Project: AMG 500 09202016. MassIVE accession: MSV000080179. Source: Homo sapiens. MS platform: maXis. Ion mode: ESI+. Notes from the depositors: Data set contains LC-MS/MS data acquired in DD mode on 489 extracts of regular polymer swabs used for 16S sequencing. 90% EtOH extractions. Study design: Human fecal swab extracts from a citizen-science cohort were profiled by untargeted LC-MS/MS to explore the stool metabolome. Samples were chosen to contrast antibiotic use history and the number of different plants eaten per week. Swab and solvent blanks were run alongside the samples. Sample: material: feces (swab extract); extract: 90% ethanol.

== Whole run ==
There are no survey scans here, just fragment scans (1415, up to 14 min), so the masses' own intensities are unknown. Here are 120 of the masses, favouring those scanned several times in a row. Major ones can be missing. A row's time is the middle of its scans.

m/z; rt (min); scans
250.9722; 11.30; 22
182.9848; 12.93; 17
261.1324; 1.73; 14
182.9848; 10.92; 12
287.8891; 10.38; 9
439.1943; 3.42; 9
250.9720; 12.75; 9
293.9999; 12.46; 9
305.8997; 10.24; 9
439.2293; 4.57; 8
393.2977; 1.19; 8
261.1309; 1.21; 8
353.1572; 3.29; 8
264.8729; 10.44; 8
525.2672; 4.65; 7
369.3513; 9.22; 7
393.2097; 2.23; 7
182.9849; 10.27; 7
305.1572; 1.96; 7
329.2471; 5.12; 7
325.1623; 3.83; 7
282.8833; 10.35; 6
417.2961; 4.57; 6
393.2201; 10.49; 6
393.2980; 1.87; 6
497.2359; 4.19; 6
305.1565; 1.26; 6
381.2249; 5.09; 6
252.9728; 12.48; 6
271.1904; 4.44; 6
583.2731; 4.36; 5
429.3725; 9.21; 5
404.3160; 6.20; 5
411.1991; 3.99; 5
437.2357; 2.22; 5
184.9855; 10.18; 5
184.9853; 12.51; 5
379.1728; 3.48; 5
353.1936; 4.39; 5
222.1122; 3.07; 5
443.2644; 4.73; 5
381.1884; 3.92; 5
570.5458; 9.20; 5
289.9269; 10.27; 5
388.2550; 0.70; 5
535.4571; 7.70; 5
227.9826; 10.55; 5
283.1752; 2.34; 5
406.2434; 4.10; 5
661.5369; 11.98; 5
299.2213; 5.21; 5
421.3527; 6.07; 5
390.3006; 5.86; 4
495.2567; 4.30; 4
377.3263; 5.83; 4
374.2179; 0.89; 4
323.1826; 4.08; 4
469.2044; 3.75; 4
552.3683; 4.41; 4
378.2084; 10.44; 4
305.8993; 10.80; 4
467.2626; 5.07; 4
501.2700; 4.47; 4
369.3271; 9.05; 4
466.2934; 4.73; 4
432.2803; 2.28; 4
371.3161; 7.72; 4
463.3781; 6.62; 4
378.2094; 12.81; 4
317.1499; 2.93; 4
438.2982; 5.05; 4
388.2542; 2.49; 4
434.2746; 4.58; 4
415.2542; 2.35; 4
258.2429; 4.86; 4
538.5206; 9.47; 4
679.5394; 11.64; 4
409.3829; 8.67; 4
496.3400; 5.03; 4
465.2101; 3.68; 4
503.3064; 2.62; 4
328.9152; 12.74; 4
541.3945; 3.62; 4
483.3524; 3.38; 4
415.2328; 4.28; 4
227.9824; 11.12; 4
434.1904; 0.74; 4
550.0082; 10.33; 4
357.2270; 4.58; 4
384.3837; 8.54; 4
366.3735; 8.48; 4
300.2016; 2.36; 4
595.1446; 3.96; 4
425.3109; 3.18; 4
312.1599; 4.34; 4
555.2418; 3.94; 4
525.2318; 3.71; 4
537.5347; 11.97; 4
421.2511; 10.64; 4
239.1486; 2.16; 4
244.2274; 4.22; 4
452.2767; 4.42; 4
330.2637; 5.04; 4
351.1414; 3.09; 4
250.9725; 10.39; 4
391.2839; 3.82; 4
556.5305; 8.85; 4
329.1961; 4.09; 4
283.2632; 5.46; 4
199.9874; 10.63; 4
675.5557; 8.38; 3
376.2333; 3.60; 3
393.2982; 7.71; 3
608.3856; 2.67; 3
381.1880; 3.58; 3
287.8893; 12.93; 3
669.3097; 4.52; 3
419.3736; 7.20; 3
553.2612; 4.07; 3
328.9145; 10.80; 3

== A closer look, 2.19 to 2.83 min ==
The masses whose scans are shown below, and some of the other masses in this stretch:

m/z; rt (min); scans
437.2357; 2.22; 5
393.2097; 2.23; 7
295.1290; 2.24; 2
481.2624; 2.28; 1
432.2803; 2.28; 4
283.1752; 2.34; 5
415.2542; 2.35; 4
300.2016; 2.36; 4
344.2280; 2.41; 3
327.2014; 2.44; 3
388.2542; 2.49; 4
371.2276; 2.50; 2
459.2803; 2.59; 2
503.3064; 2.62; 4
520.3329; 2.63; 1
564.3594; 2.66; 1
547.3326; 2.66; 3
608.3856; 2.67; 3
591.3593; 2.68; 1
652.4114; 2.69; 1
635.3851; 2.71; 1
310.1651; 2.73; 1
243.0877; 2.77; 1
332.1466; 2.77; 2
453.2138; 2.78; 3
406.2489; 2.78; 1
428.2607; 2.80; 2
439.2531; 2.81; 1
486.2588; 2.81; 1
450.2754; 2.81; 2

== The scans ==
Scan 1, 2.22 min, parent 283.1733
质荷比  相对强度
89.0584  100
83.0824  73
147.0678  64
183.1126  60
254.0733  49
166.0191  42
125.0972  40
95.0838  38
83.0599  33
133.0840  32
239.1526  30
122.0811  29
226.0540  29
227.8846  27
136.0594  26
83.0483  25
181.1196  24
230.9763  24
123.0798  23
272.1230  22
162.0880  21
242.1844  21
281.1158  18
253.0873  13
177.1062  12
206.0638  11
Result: Small ions: 123.0798 C8H11O+, 122.0811 C4H12NO3+, 83.0599 C4H7N2+.

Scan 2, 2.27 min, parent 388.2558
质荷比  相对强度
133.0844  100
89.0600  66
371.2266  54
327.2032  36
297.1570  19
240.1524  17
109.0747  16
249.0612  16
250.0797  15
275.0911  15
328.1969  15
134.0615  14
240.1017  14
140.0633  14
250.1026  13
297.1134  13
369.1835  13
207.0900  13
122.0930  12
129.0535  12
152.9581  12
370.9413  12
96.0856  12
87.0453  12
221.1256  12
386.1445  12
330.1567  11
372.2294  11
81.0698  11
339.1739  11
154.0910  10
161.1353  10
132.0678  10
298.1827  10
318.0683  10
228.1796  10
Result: Best ion formula, uncertain: C16H38NO9+. This scan alone may not settle the call.

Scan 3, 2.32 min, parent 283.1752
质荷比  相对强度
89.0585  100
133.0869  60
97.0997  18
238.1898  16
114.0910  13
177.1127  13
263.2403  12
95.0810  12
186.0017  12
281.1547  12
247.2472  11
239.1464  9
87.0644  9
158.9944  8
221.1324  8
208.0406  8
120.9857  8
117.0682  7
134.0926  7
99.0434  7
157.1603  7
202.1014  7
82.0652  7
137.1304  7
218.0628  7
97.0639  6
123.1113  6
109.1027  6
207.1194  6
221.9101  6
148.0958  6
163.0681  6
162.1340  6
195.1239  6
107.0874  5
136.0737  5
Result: Tentatively Hexaethylene glycol, OCCOCCOCCOCCOCCOCCO (C12H26O7, [M+H]+).

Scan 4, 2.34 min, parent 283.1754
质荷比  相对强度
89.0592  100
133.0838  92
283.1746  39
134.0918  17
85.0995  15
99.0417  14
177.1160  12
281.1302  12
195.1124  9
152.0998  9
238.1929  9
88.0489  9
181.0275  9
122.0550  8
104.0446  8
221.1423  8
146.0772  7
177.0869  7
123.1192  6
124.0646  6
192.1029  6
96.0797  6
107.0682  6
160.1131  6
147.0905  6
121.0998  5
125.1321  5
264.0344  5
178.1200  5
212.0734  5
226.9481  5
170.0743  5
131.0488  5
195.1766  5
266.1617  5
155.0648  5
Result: Tentatively Hexaethylene glycol, OCCOCCOCCOCCOCCOCCO (C12H26O7, [M+H]+).

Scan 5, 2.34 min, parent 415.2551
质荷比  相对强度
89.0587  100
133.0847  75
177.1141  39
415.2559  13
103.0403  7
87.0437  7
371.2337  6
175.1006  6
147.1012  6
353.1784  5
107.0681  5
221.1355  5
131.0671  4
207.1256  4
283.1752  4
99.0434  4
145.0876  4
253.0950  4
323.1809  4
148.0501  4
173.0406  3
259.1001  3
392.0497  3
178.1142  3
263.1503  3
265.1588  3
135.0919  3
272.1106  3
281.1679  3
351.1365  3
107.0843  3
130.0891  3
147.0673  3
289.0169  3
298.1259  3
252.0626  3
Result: Likely Nonaethylene glycol, OCCOCCOCCOCCOCCOCCOCCOCCOCCO (C18H38O10, [M+H]+). Confidence 0.90. Class: Organooxygen compounds. This scan alone may not settle the call.
Possible structures for C18H38O10 [M+H]+ (probability):
Nonaethylene glycol, OCCOCCOCCOCCOCCOCCOCCOCCOCCO: 90%
other: 10%
Peak assignments:
415.2559 = C18H39O10+ (precursor)
353.1784 = C15H29O9+
147.1012 = C7H15O3+
133.0847 = C6H13O3+ from *CCOCCOCCO
89.0587 = C4H9O2+ from *CCOCCO
87.0437 = C4H7O2+

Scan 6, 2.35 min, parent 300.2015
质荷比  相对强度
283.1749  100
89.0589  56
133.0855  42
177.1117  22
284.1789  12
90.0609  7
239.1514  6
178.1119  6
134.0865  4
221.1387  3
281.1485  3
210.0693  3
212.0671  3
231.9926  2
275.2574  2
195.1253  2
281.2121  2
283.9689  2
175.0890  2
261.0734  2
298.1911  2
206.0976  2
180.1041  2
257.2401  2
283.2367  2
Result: Appears at about the same time as scan 3, and together they fit one molecule, C12H26O7, as [M+H]+ there and [M+NH4]+ here. Tentatively Hexaethylene glycol, OCCOCCOCCOCCOCCOCCO (C12H26O7, [M+NH4]+). This scan alone may not settle the call. Confidence 0.54.
Possible structures for C12H26O7 [M+NH4]+ (probability):
Hexaethylene glycol, OCCOCCOCCOCCOCCOCCO: 54%
other: 46%
Peak assignments:
283.1749 = C12H27O7+ (loss of NH3)
133.0855 = C6H13O3+
89.0589 = C4H9O2+

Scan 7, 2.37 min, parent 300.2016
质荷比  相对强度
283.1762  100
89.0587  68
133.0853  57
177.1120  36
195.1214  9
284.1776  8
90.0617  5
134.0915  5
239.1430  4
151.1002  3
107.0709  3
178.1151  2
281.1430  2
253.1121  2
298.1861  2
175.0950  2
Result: Appears at about the same time as scan 3, and together they fit one molecule, C12H26O7, as [M+H]+ there and [M+NH4]+ here. So this ion is probably C12H30NO7+.

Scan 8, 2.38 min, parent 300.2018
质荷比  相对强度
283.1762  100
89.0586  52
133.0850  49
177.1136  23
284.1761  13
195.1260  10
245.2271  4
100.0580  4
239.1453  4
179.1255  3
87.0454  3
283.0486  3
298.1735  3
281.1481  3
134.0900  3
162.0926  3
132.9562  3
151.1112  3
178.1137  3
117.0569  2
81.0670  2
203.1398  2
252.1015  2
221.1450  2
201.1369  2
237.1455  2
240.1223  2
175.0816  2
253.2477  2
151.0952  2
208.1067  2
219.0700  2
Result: Appears at about the same time as scan 3, and the two masses fit one molecule, C12H26O7, as [M+H]+ there and [M+NH4]+ here. So this ion is probably C12H30NO7+.

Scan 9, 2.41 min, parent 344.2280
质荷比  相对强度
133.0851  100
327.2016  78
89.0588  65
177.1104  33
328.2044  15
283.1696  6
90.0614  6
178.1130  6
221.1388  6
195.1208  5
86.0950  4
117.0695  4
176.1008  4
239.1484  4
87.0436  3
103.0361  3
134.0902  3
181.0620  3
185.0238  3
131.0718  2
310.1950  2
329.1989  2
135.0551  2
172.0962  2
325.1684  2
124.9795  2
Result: Tentatively heptaethylene glycol, OCCOCCOCCOCCOCCOCCOCCO (C14H30O8, [M+NH4]+). Confidence 0.54. Class: Organooxygen compounds.
Possible structures for C14H30O8 [M+NH4]+ (probability):
heptaethylene glycol, OCCOCCOCCOCCOCCOCCOCCO: 54%
other: 46%
Peak assignments:
195.1208 = C8H19O5+ (loss of C6H15NO3)
177.1104 = C8H17O4+
133.0851 = C6H13O3+
117.0695 = C9H9+
89.0588 = C4H9O2+

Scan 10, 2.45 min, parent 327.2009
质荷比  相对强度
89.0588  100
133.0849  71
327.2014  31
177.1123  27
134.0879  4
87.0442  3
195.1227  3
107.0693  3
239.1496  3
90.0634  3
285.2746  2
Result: Elutes with scan 9, and the two masses fit one molecule, C14H30O8, as [M+NH4]+ there and [M+H]+ here. heptaethylene glycol, OCCOCCOCCOCCOCCOCCOCCO or a close isomer (C14H30O8, [M+H]+). Confidence 0.98. Class: Organooxygen compounds.
Possible structures for C14H30O8 [M+H]+ (probability):
heptaethylene glycol, OCCOCCOCCOCCOCCOCCOCCO: 48%
other: 52%
Peak assignments:
327.2014 = C14H31O8+ (precursor)
133.0849 = C6H13O3+ (loss of C8H18O5)
89.0588 = C4H9O2+

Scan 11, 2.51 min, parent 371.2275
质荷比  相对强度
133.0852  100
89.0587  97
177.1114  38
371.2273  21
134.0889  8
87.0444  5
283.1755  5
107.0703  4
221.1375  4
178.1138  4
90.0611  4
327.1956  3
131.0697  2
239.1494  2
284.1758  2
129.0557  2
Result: C16H34O9, seen as [M+H]+; assigned to Octaethylene glycol, OCCOCCOCCOCCOCCOCCOCCOCCO. Confidence 0.91. Class: Organooxygen compounds.
Possible structures for C16H34O9 [M+H]+ (probability):
Octaethylene glycol, OCCOCCOCCOCCOCCOCCOCCOCCO: 91%
other: 9%
Peak assignments:
371.2273 = C16H35O9+ (precursor)
221.1375 = C10H21O5+ from *CCOCCOCCOCCOCCO
177.1114 = C8H17O4+ from *CCOCCOCCOCCO
133.0852 = C6H13O3+ from *CCOCCOCCO
107.0703 = C4H11O3+ from *OCCOCCO
89.0587 = C4H9O2+ from *CCOCCO
87.0444 = C4H7O2+

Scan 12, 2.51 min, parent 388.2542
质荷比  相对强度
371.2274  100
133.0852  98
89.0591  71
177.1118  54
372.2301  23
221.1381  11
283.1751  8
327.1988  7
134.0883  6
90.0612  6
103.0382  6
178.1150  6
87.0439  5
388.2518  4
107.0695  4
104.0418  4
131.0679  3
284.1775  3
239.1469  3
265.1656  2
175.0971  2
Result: Appears at about the same time as scan 11, and the two masses fit one molecule, C16H34O9, as [M+H]+ there and [M+NH4]+ here. That would make the ion C16H38NO9+.
Peak assignments:
388.2518 = C16H38NO9+ (precursor)
327.1988 = C14H31O8+ (loss of C2H7NO)
177.1118 = C8H17O4+
133.0852 = C6H13O3+
103.0382 = C4H7O3+
89.0591 = C4H9O2+
87.0439 = C4H7O2+

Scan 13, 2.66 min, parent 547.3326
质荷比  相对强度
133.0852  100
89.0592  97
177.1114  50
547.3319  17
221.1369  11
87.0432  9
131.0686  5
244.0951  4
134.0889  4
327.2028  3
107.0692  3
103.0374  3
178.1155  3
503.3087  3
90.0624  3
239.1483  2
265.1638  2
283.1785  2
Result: Likely dodecaethylene glycol, OCCOCCOCCOCCOCCOCCOCCOCCOCCOCCOCCOCCO (C24H50O13, [M+H]+). Confidence 0.70. Class: Organooxygen compounds.
Possible structures for C24H50O13 [M+H]+ (probability):
dodecaethylene glycol, OCCOCCOCCOCCOCCOCCOCCOCCOCCOCCOCCOCCO: 70%
other: 30%
Peak assignments:
547.3319 = C24H51O13+ (precursor)
221.1369 = C10H21O5+ from *CCOCCOCCOCCOCCO
177.1114 = C8H17O4+ from *CCOCCOCCOCCO
133.0852 = C6H13O3+ from *CCOCCOCCO
131.0686 = C6H11O3+
89.0592 = C4H9O2+ from *CCOCCO
87.0432 = C4H7O2+

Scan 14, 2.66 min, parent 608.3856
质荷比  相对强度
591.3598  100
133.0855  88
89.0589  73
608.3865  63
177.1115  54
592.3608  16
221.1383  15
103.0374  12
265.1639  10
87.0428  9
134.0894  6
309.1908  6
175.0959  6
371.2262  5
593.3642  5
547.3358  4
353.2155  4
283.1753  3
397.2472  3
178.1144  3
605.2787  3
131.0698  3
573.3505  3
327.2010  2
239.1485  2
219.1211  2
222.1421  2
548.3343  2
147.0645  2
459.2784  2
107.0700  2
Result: Small ions: 133.0855 C6H13O3+, 89.0589 C4H9O2+, 87.0428 C4H7O2+. Possible markers: 133.0855 (polyethylene glycol unit), 89.0589 (polyethylene glycol unit).

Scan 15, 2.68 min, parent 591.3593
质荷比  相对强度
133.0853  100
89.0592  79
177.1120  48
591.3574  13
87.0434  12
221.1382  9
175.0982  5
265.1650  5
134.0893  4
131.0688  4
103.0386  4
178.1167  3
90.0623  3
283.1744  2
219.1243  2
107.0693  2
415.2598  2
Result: [M+H]+, C26H54O14, OCCOCCOCCOCCOCCOCCOCCOCCOCCOCCOCCOCCOCCO, HO-PEG13-OH [level 2] Stereochemistry is not determined.
Peak assignments:
591.3574 = C26H55O14+ (precursor)
221.1382 = C10H21O5+ from *CCOCCOCCOCCOCCO
177.1120 = C8H17O4+ from *CCOCCOCCOCCO
133.0853 = C6H13O3+ from *CCOCCOCCO
131.0688 = C6H11O3+
89.0592 = C4H9O2+ from *CCOCCO
87.0434 = C4H7O2+

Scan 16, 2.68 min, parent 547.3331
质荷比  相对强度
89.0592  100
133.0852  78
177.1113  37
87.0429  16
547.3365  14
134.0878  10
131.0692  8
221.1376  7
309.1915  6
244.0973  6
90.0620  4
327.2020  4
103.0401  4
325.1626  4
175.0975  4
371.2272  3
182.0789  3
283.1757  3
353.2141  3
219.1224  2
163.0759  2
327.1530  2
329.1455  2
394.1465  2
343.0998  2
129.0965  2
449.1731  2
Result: Tentatively dodecaethylene glycol, OCCOCCOCCOCCOCCOCCOCCOCCOCCOCCOCCOCCO (C24H50O13, [M+H]+). Confidence 0.69. Class: Organooxygen compounds.
Possible structures for C24H50O13 [M+H]+ (probability):
dodecaethylene glycol, OCCOCCOCCOCCOCCOCCOCCOCCOCCOCCOCCOCCO: 69%
other: 31%
Peak assignments:
221.1376 = C10H21O5+
177.1113 = C8H17O4+
133.0852 = C6H13O3+
131.0692 = C6H11O3+
89.0592 = C4H9O2+
87.0429 = C4H7O2+

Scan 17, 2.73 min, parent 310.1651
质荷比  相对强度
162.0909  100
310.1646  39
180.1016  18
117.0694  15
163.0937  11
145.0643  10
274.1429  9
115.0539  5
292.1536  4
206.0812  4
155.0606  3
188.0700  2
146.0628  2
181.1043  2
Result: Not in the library, but it fragments like Hopantenic acid (CC(C)(CO)C(O)C(=O)NCCCC(=O)O) offset by +76.0313 = +C6H4. Ion C16H24NO5+, neutral C16H23NO5. Treat the relationship as a lead only.
Peak assignments:
310.1646 = C16H24NO5+ (precursor)
292.1536 = C16H22NO4+ (loss of H2O)
274.1429 = C16H20NO3+ (loss of 2 H2O)
180.1016 = C10H14NO2+ (loss of C6H10O3)
162.0909 = C10H12NO+ (loss of C6H12O4)
145.0643 = C10H9O+ (loss of C6H15NO4)

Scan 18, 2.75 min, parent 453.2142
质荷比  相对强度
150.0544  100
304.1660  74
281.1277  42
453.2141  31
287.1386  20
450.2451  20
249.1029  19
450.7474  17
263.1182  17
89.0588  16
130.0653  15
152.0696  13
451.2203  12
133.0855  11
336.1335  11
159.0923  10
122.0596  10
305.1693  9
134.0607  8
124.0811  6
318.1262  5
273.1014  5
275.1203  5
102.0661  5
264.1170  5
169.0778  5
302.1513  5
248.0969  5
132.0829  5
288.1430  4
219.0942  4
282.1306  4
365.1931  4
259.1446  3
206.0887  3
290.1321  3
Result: C24H29N4O5+; most likely C24H28N4O5 as [M+H]+. No structure assigned. Confidence 0.72.
Peak assignments:
453.2141 = C24H29N4O5+ (precursor)
302.1513 = C21H20NO+ (loss of C3H9N3O4)
287.1386 = C16H19N2O3+ (loss of C8H10N2O2)
281.1277 = C17H17N2O2+ (loss of C7H12N2O3)
273.1014 = C18H13N2O+ (loss of C6H16N2O4)
152.0696 = C8H10NO2+
150.0544 = C8H8NO2+
130.0653 = C9H8N+
122.0596 = C7H8NO+
102.0661 = C3H8N3O+

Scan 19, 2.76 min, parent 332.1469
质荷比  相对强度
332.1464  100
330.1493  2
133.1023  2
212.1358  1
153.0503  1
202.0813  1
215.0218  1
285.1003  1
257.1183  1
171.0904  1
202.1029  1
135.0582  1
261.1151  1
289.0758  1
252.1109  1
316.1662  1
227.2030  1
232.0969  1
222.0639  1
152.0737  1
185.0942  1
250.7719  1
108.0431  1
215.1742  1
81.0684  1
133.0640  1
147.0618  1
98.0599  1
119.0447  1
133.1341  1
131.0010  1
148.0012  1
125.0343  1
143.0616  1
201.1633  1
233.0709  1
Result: The ion is C16H23NNaO5+. This ion alone may not settle the call.

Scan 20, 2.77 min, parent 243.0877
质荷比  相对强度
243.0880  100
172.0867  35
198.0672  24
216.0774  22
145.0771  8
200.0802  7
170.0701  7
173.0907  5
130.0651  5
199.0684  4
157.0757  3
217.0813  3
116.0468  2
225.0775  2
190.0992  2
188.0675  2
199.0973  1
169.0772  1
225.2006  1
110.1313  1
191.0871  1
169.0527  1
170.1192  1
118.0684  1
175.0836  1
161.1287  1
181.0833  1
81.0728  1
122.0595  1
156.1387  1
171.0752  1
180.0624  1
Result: C12H10N4O2, seen as [M+H]+. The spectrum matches lumichrome, Cc1cc2nc3[nH]c(=O)[nH]c(=O)c3nc2cc1C (MSI level 2). Class: Pteridines and derivatives.
Peak assignments:
243.0880 = C12H11N4O2+ (precursor)
200.0802 = C11H10N3O+ (loss of HNCO)
199.0973 = C11H11N4+ (loss of CO2)
172.0867 = C10H10N3+ (loss of C2HNO2)
170.0701 = C10H8N3+ (loss of C2H3NO2)
157.0757 = C10H9N2+ (loss of C2H2N2O2)
130.0651 = C9H8N+ (loss of C3H3N3O2)

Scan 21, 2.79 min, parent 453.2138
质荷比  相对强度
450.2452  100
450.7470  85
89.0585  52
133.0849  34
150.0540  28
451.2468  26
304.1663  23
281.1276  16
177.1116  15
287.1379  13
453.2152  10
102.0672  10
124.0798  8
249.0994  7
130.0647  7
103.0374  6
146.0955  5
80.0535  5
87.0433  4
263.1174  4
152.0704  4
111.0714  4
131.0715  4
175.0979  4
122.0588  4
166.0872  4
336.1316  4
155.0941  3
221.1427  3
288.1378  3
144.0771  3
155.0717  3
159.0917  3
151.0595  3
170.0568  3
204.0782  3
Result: Best ion formula, uncertain: C24H29N4O5+. This scan alone may not settle the call. Some main peaks are unassigned, so the spectrum may be mixed.

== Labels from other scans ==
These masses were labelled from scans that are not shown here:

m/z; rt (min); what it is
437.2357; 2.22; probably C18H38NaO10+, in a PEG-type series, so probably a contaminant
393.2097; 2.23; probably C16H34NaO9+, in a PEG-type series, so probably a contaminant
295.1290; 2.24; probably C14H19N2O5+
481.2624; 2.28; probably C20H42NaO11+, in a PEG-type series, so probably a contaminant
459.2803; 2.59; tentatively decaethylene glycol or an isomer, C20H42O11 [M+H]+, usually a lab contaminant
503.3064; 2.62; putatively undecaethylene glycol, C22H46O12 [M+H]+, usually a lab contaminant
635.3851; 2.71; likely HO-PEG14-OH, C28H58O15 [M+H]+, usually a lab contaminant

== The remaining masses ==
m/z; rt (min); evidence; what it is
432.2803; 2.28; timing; probably [M+NH4]+ of the molecule that gives 415.2542 (likely Nonaethylene glycol), usually a lab contaminant
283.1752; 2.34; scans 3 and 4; tentatively Hexaethylene glycol, C12H26O7 [M+H]+, usually a lab contaminant
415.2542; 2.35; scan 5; likely Nonaethylene glycol, C18H38O10 [M+H]+, usually a lab contaminant
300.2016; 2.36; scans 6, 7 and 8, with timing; probably [M+NH4]+ of the molecule that gives 283.1752 (tentatively Hexaethylene glycol), usually a lab contaminant
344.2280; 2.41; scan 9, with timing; probably [M+NH4]+ of the molecule that gives 327.2014 (heptaethylene glycol or an isomer), usually a lab contaminant
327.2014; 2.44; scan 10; heptaethylene glycol or an isomer, C14H30O8 [M+H]+, usually a lab contaminant
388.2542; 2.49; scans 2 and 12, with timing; probably [M+NH4]+ of the molecule that gives 371.2276 (Octaethylene glycol), usually a lab contaminant
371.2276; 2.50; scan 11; Octaethylene glycol, C16H34O9 [M+H]+, usually a lab contaminant
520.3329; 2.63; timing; probably [M+NH4]+ of the molecule that gives 503.3064 (putatively undecaethylene glycol), usually a lab contaminant
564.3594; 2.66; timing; probably [M+NH4]+ of the molecule that gives 547.3326 (likely dodecaethylene glycol), usually a lab contaminant
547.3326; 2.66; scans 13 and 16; likely dodecaethylene glycol, C24H50O13 [M+H]+, usually a lab contaminant
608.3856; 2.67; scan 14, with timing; probably [M+NH4]+ of the molecule that gives 591.3593 (putatively HO-PEG13-OH), usually a lab contaminant
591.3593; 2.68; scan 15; putatively HO-PEG13-OH, C26H54O14 [M+H]+, usually a lab contaminant
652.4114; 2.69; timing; probably [M+NH4]+ of the molecule that gives 635.3851 (likely HO-PEG14-OH), usually a lab contaminant
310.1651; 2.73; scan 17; C16H24NO5+
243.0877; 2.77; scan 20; putatively lumichrome, C12H10N4O2 [M+H]+
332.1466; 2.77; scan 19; probably C16H23NNaO5+
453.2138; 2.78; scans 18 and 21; probably C24H28N4O5 [M+H]+
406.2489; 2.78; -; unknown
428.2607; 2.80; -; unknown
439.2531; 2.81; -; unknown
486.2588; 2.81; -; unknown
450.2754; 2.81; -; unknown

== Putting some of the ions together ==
- At 2.34 min, 2 masses probably come from one molecule, tentatively Hexaethylene glycol (C12H26O7), usually a lab contaminant: 283.1752 [M+H]+ and 300.2016 [M+NH4]+.
- At 2.35 min, 2 masses probably come from one molecule, likely Nonaethylene glycol (C18H38O10), usually a lab contaminant: 415.2542 [M+H]+ and 432.2803 [M+NH4]+.
- At 2.44 min, 2 masses probably come from one molecule, heptaethylene glycol or an isomer (C14H30O8), usually a lab contaminant: 327.2014 [M+H]+ and 344.2280 [M+NH4]+.
- At 2.50 min, 2 masses probably come from one molecule, Octaethylene glycol (C16H34O9), usually a lab contaminant: 371.2276 [M+H]+ and 388.2542 [M+NH4]+.
- At 2.62 min, 2 masses probably come from one molecule, putatively undecaethylene glycol (C22H46O12), usually a lab contaminant: 503.3064 [M+H]+ and 520.3329 [M+NH4]+.
- At 2.66 min, 2 masses probably come from one molecule, likely dodecaethylene glycol (C24H50O13), usually a lab contaminant: 547.3326 [M+H]+ and 564.3594 [M+NH4]+.
- At 2.68 min, 2 masses probably come from one molecule, putatively HO-PEG13-OH (C26H54O14), usually a lab contaminant: 591.3593 [M+H]+ and 608.3856 [M+NH4]+.
- At 2.71 min, 2 masses probably come from one molecule, likely HO-PEG14-OH (C28H58O15), usually a lab contaminant: 635.3851 [M+H]+ and 652.4114 [M+NH4]+.